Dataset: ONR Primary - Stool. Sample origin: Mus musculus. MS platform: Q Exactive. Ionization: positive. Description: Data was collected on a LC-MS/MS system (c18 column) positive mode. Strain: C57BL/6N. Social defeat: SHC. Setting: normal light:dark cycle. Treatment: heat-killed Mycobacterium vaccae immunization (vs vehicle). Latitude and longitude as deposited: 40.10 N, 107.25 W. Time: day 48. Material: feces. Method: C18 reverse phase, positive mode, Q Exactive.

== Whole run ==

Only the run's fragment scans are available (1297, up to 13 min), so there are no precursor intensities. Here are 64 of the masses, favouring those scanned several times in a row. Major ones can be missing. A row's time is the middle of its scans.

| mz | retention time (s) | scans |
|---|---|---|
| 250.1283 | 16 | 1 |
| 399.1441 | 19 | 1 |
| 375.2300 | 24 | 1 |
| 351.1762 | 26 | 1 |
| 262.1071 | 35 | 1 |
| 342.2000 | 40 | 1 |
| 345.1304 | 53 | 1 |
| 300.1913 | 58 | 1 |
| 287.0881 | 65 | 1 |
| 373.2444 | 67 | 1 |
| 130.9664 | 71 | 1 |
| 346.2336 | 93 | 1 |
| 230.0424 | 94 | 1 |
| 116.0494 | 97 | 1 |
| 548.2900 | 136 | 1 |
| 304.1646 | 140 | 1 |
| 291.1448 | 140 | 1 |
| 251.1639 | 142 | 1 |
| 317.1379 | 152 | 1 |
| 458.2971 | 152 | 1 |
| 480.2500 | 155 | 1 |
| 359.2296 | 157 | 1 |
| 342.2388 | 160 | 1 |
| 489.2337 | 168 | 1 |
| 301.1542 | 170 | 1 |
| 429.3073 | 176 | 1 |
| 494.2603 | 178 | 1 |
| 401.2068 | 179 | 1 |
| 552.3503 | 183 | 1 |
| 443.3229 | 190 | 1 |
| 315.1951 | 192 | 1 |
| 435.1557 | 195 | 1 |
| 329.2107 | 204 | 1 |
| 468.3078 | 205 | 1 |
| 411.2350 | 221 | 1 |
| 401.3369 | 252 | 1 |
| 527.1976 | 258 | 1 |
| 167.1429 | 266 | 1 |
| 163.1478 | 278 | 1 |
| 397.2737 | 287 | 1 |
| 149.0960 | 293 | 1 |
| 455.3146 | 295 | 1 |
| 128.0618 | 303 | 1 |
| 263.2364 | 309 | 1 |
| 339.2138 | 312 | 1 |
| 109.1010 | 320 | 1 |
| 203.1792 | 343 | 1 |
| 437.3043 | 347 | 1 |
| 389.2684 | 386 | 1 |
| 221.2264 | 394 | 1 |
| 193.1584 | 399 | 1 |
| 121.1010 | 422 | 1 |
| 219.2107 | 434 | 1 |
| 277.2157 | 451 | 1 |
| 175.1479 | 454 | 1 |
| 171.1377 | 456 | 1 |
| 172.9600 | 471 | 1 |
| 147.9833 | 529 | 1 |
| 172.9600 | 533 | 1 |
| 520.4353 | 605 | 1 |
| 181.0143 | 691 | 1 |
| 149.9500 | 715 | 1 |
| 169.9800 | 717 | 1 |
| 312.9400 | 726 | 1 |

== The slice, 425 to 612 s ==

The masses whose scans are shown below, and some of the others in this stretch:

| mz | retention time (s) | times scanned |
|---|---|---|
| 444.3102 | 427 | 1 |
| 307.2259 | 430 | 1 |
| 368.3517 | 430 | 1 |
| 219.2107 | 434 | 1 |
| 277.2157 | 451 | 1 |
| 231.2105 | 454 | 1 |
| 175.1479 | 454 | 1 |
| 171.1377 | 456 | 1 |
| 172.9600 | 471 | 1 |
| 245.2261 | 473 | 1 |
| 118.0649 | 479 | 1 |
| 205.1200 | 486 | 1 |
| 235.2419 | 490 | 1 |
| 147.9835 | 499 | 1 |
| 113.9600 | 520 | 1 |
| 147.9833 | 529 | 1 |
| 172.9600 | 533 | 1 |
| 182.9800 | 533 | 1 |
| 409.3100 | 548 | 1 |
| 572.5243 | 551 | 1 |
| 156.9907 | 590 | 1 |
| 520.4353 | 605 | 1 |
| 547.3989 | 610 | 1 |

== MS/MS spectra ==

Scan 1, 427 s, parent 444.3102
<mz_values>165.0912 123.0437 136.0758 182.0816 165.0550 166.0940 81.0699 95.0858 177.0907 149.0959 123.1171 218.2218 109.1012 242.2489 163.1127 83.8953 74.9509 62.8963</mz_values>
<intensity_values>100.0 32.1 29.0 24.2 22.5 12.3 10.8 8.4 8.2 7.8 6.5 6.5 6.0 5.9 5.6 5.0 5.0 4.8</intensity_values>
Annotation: [M+H]+ of C27H41NO4. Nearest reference: FA 18:2 amide of tyrosine; the fit is partial. Compound class: N-acyl amide.
Fragment ions:
  182.0816 = C9H12NO3+
  177.0907 = C11H13O2+
  165.0912 = C10H13O2+
  165.0550 = C9H9O3+
  163.1127 = C11H15O+
  149.0959 = C10H13O+
  136.0758 = C8H10NO+
  123.1171 = C9H15+
  123.0437 = C7H7O2+
  109.1012 = C8H13+
  95.0858 = C7H11+
  81.0699 = C6H9+

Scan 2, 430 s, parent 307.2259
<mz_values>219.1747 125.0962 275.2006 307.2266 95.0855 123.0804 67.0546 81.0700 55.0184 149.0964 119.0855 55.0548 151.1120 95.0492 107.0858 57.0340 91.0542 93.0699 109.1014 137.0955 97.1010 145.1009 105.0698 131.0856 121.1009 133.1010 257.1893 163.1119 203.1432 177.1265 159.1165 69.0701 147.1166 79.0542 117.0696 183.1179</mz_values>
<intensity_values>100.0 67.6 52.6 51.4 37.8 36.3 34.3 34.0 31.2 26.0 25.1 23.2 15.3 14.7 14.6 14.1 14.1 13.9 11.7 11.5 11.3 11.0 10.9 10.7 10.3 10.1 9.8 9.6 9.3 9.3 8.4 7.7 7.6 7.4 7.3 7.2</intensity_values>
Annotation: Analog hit: FA 18:3;O2 | [M+H-H2O]+ | delta +14.0157 | +CH2. That gives C19H31O3+. The formula is firmer than the structure.
Fragment ions:
  307.2266 = C19H31O3+ precursor
  275.2006 = C18H27O2+ (loss of CH4O)
  177.1265 = C12H17O+ (loss of C7H14O2)
  163.1119 = C11H15O+ (loss of C8H16O2)
  159.1165 = C12H15+ (loss of C7H16O3)
  151.1120 = C10H15O+ (loss of C9H16O2)
  149.0964 = C10H13O+ (loss of C9H18O2)
  147.1166 = C11H15+ (loss of C8H16O3)
  145.1009 = C11H13+ (loss of C8H18O3)
  137.0955 = C9H13O+ (loss of C10H18O2)
  133.1010 = C10H13+ (loss of C9H18O3)
  131.0856 = C10H11+ (loss of C9H20O3)
  125.0962 = C8H13O+ (loss of C11H18O2)
  123.0804 = C8H11O+ (loss of C11H20O2)
  121.1009 = C9H13+ (loss of C10H18O3)
  119.0855 = C9H11+ (loss of C10H20O3)
  117.0696 = C9H9+ (loss of C10H22O3)
  109.1014 = C8H13+ (loss of C11H18O3)
  107.0858 = C8H11+
  105.0698 = C8H9+
  97.1010 = C7H13+
  95.0855 = C7H11+
  95.0492 = C6H7O+
  93.0699 = C7H9+
  91.0542 = C7H7+
  81.0700 = C6H9+
  79.0542 = C6H7+
  69.0701 = C5H9+
  67.0546 = C5H7+
  57.0340 = C3H5O+
  55.0548 = C4H7+
  55.0184 = C3H3O+

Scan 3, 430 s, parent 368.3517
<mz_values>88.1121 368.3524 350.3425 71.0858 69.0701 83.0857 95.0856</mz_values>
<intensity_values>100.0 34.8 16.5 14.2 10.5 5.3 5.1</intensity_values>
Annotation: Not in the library, but it fragments like 3-hydroxyhexadecanoyl amylamine (CCCCCCCCCCCCCC(O)CC(=O)NCCCCC) offset by +26.0157 = +C2H2. So [M+H]+ of C23H45NO2. Treat the relationship as a lead only.
Fragment ions:
  368.3524 = C23H46NO2+ precursor
  350.3425 = C23H44NO+ (loss of H2O)
  95.0856 = C7H11+
  88.1121 = C5H14N+
  83.0857 = C6H11+
  71.0858 = C5H11+
  69.0701 = C5H9+

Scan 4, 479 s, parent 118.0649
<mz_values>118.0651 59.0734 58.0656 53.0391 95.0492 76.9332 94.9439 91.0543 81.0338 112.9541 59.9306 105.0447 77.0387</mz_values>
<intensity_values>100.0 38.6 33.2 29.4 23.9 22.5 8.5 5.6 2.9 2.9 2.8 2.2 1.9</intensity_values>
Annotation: Ion formula C8H8N+; adduct and structure open.

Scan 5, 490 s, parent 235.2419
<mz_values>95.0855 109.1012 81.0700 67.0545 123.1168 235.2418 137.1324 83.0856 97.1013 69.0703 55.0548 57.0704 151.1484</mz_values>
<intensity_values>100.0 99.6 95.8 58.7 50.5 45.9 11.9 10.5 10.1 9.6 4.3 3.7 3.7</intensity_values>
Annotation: Ion formula C17H31+; adduct and structure open.
Chance of each structure:
  heptadeca-8,10-dien-7-ol, CCCCCCC=CC=CC(O)CCCCCC as [M+H-H2O]+ (0.07)
  heptadeca-9,11-dien-8-ol, CCCCCC=CC=CC(O)CCCCCCC as [M+H-H2O]+ (0.07)
  heptadeca-7,9-dien-6-ol, CCCCCCCC=CC=CC(O)CCCCC as [M+H-H2O]+ (0.07)
  3Z,6Z,9Z-Heptadecatriene, CCC=CCC=CCC=CCCCCCCC as [M+H]+ (0.07)
  none of these (0.72)
Fragment ions:
  235.2418 = C17H31+ precursor
  137.1324 = C10H17+ (loss of C7H14)
  123.1168 = C9H15+ (loss of C8H16)
  109.1012 = C8H13+ (loss of C9H18)
  97.1013 = C7H13+ (loss of C10H18)
  95.0855 = C7H11+ (loss of C10H20)
  83.0856 = C6H11+ (loss of C11H20)
  81.0700 = C6H9+ (loss of C11H22)
  69.0703 = C5H9+ (loss of C12H22)
  67.0545 = C5H7+ (loss of C12H24)
  55.0548 = C4H7+ (loss of C13H24)

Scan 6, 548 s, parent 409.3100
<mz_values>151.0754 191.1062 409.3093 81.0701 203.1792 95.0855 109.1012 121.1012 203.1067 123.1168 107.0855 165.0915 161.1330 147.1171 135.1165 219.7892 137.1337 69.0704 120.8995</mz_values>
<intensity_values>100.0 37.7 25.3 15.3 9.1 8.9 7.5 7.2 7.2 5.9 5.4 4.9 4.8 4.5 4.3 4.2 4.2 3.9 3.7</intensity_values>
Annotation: Ion formula C28H41O2+; adduct and structure open.
Chance of each structure for C28H42O3 [M+H-H2O]+:
  13'-Hydroxy-gamma-tocotrienol, CC(=CCCC(C)=CCCC(C)=CCCC1(C)CCc2cc(O)c(C)c(C)c2O1)CO (0.12)
  none of these (0.88)
Fragment ions:
  409.3093 = C28H41O2+ precursor
  203.1792 = C15H23+
  203.1067 = C13H15O2+
  191.1062 = C12H15O2+
  165.0915 = C10H13O2+
  161.1330 = C12H17+
  151.0754 = C9H11O2+
  147.1171 = C11H15+
  135.1165 = C10H15+
  123.1168 = C9H15+
  121.1012 = C9H13+
  109.1012 = C8H13+
  107.0855 = C8H11+
  95.0855 = C7H11+
  81.0701 = C6H9+

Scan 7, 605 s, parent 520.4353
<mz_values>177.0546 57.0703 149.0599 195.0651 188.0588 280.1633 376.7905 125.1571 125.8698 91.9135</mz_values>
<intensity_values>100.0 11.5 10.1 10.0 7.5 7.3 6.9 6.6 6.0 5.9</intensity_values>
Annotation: Ion C32H58NO4+, likely [M+NH4]+ of C32H54O4; structure open. Class: Cinnamic acids and derivatives.
Chance of each structure for C32H54O4 [M+NH4]+:
  Docosyl trans-ferulate, CCCCCCCCCCCCCCCCCCCCCCOC(=O)C=Cc1ccc(O)c(OC)c1 (0.12)
  docosyl (E)-3-(3-hydroxy-4-methoxyphenyl)prop-2-enoate, CCCCCCCCCCCCCCCCCCCCCCOC(=O)C=Cc1ccc(OC)c(O)c1 (in silico) (0.03)
  none of these (0.85)
Fragment ions:
  195.0651 = C10H11O4+
  177.0546 = C10H9O3+
  149.0599 = C9H9O2+
  57.0703 = C4H9+

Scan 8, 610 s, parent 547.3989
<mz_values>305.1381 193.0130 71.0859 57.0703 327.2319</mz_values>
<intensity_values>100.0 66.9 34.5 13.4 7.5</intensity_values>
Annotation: Ion C33H55O6+, likely [M+H]+ of C33H54O6; structure open.
Fragment ions:
  327.2319 = C22H31O2+
  305.1381 = C17H21O5+
  193.0130 = C9H5O5+
  71.0859 = C5H11+
  57.0703 = C4H9+

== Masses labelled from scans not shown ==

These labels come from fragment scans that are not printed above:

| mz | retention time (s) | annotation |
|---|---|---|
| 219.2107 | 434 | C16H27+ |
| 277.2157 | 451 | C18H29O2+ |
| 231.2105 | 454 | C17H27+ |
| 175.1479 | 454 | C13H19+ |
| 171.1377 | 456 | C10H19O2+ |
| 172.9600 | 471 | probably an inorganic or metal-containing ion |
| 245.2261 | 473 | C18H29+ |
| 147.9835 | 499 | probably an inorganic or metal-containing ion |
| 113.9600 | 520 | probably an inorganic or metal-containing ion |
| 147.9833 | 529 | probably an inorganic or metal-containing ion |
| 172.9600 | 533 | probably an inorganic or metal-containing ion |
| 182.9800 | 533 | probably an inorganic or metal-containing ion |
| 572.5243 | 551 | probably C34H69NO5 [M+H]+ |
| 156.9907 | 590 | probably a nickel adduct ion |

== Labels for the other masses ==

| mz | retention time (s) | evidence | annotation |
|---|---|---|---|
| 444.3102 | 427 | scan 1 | tentatively FA 18:2 amide of tyrosine or an isomer, C27H41NO4 [M+H]+ |
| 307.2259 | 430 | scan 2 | C19H31O3+ |
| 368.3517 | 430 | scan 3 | probably C23H45NO2 [M+H]+ |
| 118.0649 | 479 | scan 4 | probably C8H8N+ |
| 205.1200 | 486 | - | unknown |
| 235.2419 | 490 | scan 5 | C17H31+ |
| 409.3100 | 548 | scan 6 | C28H41O2+ |
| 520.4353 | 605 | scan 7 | probably C32H54O4 [M+NH4]+ |
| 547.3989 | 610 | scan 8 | probably C33H54O6 [M+H]+ |